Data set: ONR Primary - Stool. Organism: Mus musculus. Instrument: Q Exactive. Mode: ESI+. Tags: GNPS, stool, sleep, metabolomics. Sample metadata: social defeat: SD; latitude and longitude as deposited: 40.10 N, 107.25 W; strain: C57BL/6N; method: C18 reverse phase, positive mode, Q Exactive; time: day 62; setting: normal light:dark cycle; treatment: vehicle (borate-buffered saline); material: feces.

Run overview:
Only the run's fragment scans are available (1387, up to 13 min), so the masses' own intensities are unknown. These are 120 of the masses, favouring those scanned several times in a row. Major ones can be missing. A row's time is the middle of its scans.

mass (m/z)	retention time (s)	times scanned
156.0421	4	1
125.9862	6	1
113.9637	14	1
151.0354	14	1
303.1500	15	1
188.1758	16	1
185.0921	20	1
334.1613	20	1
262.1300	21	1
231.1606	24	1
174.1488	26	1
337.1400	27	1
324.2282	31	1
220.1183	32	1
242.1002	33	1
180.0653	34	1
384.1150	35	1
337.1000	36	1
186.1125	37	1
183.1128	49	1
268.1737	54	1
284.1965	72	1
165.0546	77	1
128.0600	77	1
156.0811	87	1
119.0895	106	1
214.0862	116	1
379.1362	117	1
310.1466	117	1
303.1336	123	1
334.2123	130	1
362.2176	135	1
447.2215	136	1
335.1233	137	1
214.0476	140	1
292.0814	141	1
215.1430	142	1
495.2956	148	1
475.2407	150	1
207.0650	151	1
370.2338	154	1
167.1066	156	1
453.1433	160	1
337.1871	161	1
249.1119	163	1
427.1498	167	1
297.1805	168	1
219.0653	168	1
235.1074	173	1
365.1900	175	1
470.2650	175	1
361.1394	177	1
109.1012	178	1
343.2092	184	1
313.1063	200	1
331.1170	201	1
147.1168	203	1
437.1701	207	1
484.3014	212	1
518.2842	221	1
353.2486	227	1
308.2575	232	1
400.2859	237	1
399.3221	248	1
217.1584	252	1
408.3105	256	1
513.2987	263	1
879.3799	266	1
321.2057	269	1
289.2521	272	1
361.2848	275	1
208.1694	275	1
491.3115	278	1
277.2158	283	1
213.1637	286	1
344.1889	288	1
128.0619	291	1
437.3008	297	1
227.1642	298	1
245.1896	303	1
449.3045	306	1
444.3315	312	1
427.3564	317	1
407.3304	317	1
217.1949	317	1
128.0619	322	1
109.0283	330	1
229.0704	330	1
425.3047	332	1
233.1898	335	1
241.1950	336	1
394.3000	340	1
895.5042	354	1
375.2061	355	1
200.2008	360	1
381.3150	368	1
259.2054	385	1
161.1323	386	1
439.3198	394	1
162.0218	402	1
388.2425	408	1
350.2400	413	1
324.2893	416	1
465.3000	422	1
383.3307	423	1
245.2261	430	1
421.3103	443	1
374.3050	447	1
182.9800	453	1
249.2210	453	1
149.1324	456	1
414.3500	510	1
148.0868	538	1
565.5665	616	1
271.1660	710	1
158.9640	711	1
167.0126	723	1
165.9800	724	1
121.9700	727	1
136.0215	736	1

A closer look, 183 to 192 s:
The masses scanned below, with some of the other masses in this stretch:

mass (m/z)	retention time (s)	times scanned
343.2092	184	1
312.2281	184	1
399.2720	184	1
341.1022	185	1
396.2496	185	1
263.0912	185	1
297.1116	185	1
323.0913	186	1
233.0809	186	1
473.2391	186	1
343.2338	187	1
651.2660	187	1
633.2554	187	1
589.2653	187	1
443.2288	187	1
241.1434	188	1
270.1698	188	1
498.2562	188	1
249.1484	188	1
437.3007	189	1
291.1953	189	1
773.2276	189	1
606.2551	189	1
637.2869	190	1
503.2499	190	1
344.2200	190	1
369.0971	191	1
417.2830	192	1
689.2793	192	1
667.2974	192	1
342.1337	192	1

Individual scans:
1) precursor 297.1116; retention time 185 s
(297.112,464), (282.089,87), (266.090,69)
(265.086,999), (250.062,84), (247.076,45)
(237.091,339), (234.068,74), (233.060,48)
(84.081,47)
Composition C18H17O4+; not identified further.
Peaks: 297.112: C18H17O4+ precursor; 265.086: C17H13O3+ (loss of CH4O); 247.076: C17H11O2+; 237.091: C16H13O2+ (loss of C2H4O2); 233.060: C16H9O2+

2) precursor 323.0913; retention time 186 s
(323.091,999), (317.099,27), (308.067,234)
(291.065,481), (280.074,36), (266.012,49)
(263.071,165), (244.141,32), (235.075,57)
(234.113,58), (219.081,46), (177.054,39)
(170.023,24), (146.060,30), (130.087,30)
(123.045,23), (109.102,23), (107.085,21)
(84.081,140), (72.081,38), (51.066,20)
Precursor loses CH4O to 291.065, C2H4O2 to 263.071. Low-mass fragments fit 130.087 C6H12NO2+, 84.081 C5H10N+, 72.081 C4H10N+. Commonly read as 84.081 (lysine or pipecolate immonium), though other structures fit.

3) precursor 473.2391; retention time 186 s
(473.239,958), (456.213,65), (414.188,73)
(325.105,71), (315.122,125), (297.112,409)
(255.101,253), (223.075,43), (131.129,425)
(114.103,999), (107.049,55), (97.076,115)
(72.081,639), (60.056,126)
C24H33N4O6+; most likely C24H32N4O6 as [M+H]+. No structure assigned. A better scan would help confirm this.
Peaks: 473.239: C24H33N4O6+ precursor; 456.213: C24H30N3O6+ (loss of NH3); 315.122: C18H19O5+; 297.112: C18H17O4+; 255.101: C16H15O3+; 223.075: C15H11O2+; 131.129: C5H15N4+; 114.103: C5H12N3+; 107.049: C7H7O+; 97.076: C5H9N2+; 72.081: C4H10N+

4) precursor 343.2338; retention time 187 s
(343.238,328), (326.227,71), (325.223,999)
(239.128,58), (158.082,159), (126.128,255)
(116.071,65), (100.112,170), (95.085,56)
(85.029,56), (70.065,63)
Best ion formula, uncertain: C16H31N4O4+. A better scan would help confirm this.
Peaks: 325.223: C16H29N4O3+ (loss of H2O); 239.128: C13H19O4+; 158.082: C7H12NO3+; 126.128: C8H16N+; 116.071: C5H10NO2+; 100.112: C6H14N+; 95.085: C7H11+; 85.029: C4H5O2+; 70.065: C4H8N+

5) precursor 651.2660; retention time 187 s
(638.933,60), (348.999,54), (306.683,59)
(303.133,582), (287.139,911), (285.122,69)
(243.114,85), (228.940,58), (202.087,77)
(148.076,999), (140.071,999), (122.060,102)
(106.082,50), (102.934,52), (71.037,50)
C33H39N4O10+; most likely C33H38N4O10 as [M+H]+. No structure assigned.
Peaks: 303.133: C16H19N2O4+; 287.139: C16H19N2O3+; 202.087: C12H12NO2+; 148.076: C9H10NO+; 140.071: C7H10NO2+; 122.060: C7H8NO+

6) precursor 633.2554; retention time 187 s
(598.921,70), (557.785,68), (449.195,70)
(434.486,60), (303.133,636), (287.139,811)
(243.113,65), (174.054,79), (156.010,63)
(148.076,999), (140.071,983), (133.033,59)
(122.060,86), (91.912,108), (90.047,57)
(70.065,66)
Comes out with scan 5, and the two masses fit one molecule, C33H38N4O10, as [M+H]+ there and [M+H-H2O]+ here. The ion is then C33H37N4O9+.
Peaks: 449.195: C27H29O6+; 303.133: C16H19N2O4+; 287.139: C16H19N2O3+; 243.113: C14H15N2O2+; 174.054: C10H8NO2+; 148.076: C9H10NO+; 140.071: C7H10NO2+; 122.060: C7H8NO+; 70.065: C4H8N+

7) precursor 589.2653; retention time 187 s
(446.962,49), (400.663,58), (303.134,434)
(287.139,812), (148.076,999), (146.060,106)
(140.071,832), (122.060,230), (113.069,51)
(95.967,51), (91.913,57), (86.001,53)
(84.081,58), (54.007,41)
Low-mass fragments fit 140.071 C7H10NO2+, 122.060 C7H8NO+, 84.081 C5H10N+. Tentative formulas, best first: C32H37N4O7+, score 0.09.

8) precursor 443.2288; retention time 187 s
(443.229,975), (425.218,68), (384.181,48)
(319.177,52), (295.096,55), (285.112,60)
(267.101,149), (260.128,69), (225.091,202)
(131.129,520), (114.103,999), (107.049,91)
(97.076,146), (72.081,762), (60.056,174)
C23H31N4O5+; most likely C23H30N4O5 as [M+H]+. No structure assigned.
Peaks: 443.229: C23H31N4O5+ precursor; 425.218: C23H29N4O4+ (loss of H2O); 384.181: C22H26NO5+ (loss of CH5N3); 319.177: C16H23N4O3+; 295.096: C18H15O4+; 285.112: C17H17O4+; 267.101: C17H15O3+; 260.128: C15H18NO3+; 225.091: C15H13O2+; 131.129: C5H15N4+; 114.103: C5H12N3+; 107.049: C7H7O+; 97.076: C5H9N2+; 72.081: C4H10N+

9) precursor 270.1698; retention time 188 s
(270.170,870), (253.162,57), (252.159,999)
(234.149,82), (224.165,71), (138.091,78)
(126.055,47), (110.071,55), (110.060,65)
Composition C14H24NO4+; not identified further.
Ranked candidates for C14H23NO4 [M+H]+: O=C(O)CCCCCCCC(=O)C=CC=NCCO (14%); CCCCCCCC(O)=C1C(=O)C(CCO)N=C1O (in silico) (3%); other (83%)
Peaks: 270.170: C14H24NO4+ precursor; 252.159: C14H22NO3+ (loss of H2O); 234.149: C14H20NO2+ (loss of 2 H2O); 224.165: C13H22NO2+ (loss of CH2O2); 138.091: C8H12NO+; 126.055: C6H8NO2+; 110.060: C6H8NO+

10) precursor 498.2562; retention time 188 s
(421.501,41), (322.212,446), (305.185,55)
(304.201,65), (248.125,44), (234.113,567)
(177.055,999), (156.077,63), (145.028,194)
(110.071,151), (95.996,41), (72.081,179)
Low-mass fragments fit 156.077 C6H10N3O2+, 110.071 C5H8N3+, 72.081 C4H10N+. Commonly read as 110.071 (histidine immonium), though other structures fit.

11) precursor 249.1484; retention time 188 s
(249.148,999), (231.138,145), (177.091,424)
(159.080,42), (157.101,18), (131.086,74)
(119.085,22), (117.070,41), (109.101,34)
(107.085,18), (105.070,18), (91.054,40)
Composition C15H21O3+; not identified further.
Peaks: 249.148: C15H21O3+ precursor; 231.138: C15H19O2+ (loss of H2O); 177.091: C11H13O2+ (loss of C4H8O); 159.080: C11H11O+ (loss of C4H10O2); 157.101: C12H13+ (loss of C3H8O3); 131.086: C10H11+; 119.085: C9H11+; 117.070: C9H9+; 109.101: C8H13+; 107.085: C8H11+; 105.070: C8H9+; 91.054: C7H7+

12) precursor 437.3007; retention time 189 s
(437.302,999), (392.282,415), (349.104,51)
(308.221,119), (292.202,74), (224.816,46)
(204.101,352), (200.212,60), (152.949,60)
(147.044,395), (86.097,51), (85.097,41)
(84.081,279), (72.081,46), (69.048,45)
Low-mass fragments fit 86.097 C5H12N+, 84.081 C5H10N+, 72.081 C4H10N+. Commonly read as 84.081 (lysine or pipecolate immonium), though other structures fit.

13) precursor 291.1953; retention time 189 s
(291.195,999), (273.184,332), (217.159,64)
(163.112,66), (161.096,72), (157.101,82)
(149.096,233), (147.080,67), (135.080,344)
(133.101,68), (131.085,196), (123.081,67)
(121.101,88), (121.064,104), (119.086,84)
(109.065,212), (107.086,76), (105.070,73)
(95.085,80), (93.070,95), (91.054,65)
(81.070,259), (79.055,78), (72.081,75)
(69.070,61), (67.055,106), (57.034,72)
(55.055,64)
Low-mass fragments fit 163.112 C11H15O+, 157.101 C12H13+, 149.096 C10H13O+, 133.101 C10H13+, 131.085 C10H11+, 123.081 C8H11O+, 121.101 C9H13+, 121.064 C8H9O+, 119.086 C9H11+, 109.065 C7H9O+, 107.086 C8H11+, 105.070 C8H9+, 95.085 C7H11+, 93.070 C7H9+, 91.054 C7H7+, 81.070 C6H9+, 79.055 C6H7+, 72.081 C4H10N+, 69.070 C5H9+, 67.055 C5H7+, 57.034 C3H5O+, 55.055 C4H7+. Commonly read as 91.054 (benzyl or tropylium), though other structures fit.

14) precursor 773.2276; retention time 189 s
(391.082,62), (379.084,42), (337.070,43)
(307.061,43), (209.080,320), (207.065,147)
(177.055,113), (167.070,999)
C37H41O18+; most likely C37H40O18 as [M+H]+. No structure assigned.
Peaks: 391.082: C22H15O7+; 337.070: C19H13O6+; 307.061: C18H11O5+; 209.080: C11H13O4+; 207.065: C11H11O4+; 177.055: C10H9O3+; 167.070: C9H11O3+

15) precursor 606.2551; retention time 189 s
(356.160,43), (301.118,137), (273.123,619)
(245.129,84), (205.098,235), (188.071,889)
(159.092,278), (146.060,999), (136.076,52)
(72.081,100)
Best ion formula, uncertain: C31H36N5O8+. This ion alone may not settle the call.
Peaks: 356.160: C19H22N3O4+; 301.118: C16H17N2O4+; 273.123: C15H17N2O3+; 245.129: C14H17N2O2+; 205.098: C11H13N2O2+; 188.071: C11H10NO2+; 159.092: C10H11N2+; 146.060: C9H8NO+; 136.076: C8H10NO+; 72.081: C4H10N+

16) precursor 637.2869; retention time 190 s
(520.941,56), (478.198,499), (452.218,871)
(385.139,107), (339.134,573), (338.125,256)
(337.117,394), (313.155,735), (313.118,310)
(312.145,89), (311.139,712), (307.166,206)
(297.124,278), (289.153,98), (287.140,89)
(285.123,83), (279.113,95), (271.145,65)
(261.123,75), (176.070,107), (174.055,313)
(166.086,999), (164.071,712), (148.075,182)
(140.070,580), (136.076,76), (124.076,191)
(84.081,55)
Best ion formula, uncertain: C33H41N4O9+. A better scan would help confirm this.
Peaks: 478.198: C26H28N3O6+; 452.218: C25H30N3O5+; 385.139: C20H21N2O6+; 339.134: C19H19N2O4+; 338.125: C16H20NO7+; 337.117: C19H17N2O4+; 313.155: C18H21N2O3+; 313.118: C17H17N2O4+; 312.145: C15H22NO6+; 311.139: C18H19N2O3+; 307.166: C16H23N2O4+; 297.124: C17H17N2O3+; 287.140: C16H19N2O3+; 285.123: C16H17N2O3+; 279.113: C17H15N2O2+; 271.145: C16H19N2O2+; 261.123: C14H17N2O3+; 176.070: C10H10NO2+; 174.055: C10H8NO2+; 166.086: C9H12NO2+; 164.071: C9H10NO2+; 148.075: C9H10NO+; 140.070: C7H10NO2+; 136.076: C8H10NO+; 124.076: C7H10NO+; 84.081: C5H10N+

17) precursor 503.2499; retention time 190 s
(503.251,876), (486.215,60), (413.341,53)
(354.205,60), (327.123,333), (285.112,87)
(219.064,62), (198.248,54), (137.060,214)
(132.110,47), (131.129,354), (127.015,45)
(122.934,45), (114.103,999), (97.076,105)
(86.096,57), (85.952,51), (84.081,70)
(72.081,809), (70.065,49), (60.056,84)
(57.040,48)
C25H35N4O7+; most likely C25H34N4O7 as [M+H]+. No structure assigned.
Peaks: 503.251: C25H35N4O7+ precursor; 327.123: C19H19O5+; 285.112: C17H17O4+; 137.060: C8H9O2+; 131.129: C5H15N4+; 114.103: C5H12N3+; 97.076: C5H9N2+; 86.096: C5H12N+; 84.081: C5H10N+; 72.081: C4H10N+; 70.065: C4H8N+

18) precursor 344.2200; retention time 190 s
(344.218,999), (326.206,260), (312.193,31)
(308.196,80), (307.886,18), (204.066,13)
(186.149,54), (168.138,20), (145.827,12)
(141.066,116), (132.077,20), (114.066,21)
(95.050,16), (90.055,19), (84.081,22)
Low-mass fragments fit 168.138 C10H18NO+, 141.066 C6H9N2O2+, 114.066 C4H8N3O+, 95.050 C6H7O+, 90.055 C3H8NO2+, 84.081 C5H10N+.

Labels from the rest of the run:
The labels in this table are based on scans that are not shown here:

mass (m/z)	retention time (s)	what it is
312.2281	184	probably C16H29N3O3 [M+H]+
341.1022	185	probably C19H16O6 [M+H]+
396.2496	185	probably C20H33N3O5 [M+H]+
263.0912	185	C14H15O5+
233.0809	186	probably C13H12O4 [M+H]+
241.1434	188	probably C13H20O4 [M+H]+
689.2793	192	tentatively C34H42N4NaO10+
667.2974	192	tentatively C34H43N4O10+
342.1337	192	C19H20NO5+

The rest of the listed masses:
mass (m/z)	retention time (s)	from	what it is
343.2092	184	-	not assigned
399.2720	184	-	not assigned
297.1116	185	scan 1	C18H17O4+
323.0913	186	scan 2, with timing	probably [M+H-H2O]+ of the molecule that gives 341.1022 (C19H16O6)
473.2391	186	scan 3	probably C24H32N4O6 [M+H]+
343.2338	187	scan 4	tentatively C16H31N4O4+
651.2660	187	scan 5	probably C33H38N4O10 [M+H]+
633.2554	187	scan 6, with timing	probably [M+H-H2O]+ of the molecule that gives 651.2660 (C33H38N4O10)
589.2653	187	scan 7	not assigned
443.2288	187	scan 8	probably C23H30N4O5 [M+H]+
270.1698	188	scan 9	C14H24NO4+
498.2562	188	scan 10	not assigned
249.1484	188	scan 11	C15H21O3+
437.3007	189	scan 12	not assigned
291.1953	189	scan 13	not assigned
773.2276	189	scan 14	probably C37H40O18 [M+H]+
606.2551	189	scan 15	tentatively C31H36N5O8+
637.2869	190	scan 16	tentatively C33H41N4O9+
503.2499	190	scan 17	probably C25H34N4O7 [M+H]+
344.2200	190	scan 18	not assigned
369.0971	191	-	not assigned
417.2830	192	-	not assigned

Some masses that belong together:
- At 185 s, 2 masses probably come from one molecule, C19H16O6: 341.1022 [M+H]+ and 323.0913 [M+H-H2O]+.
- At 187 s, 2 masses probably come from one molecule, C33H38N4O10: 651.2660 [M+H]+ and 633.2554 [M+H-H2O]+.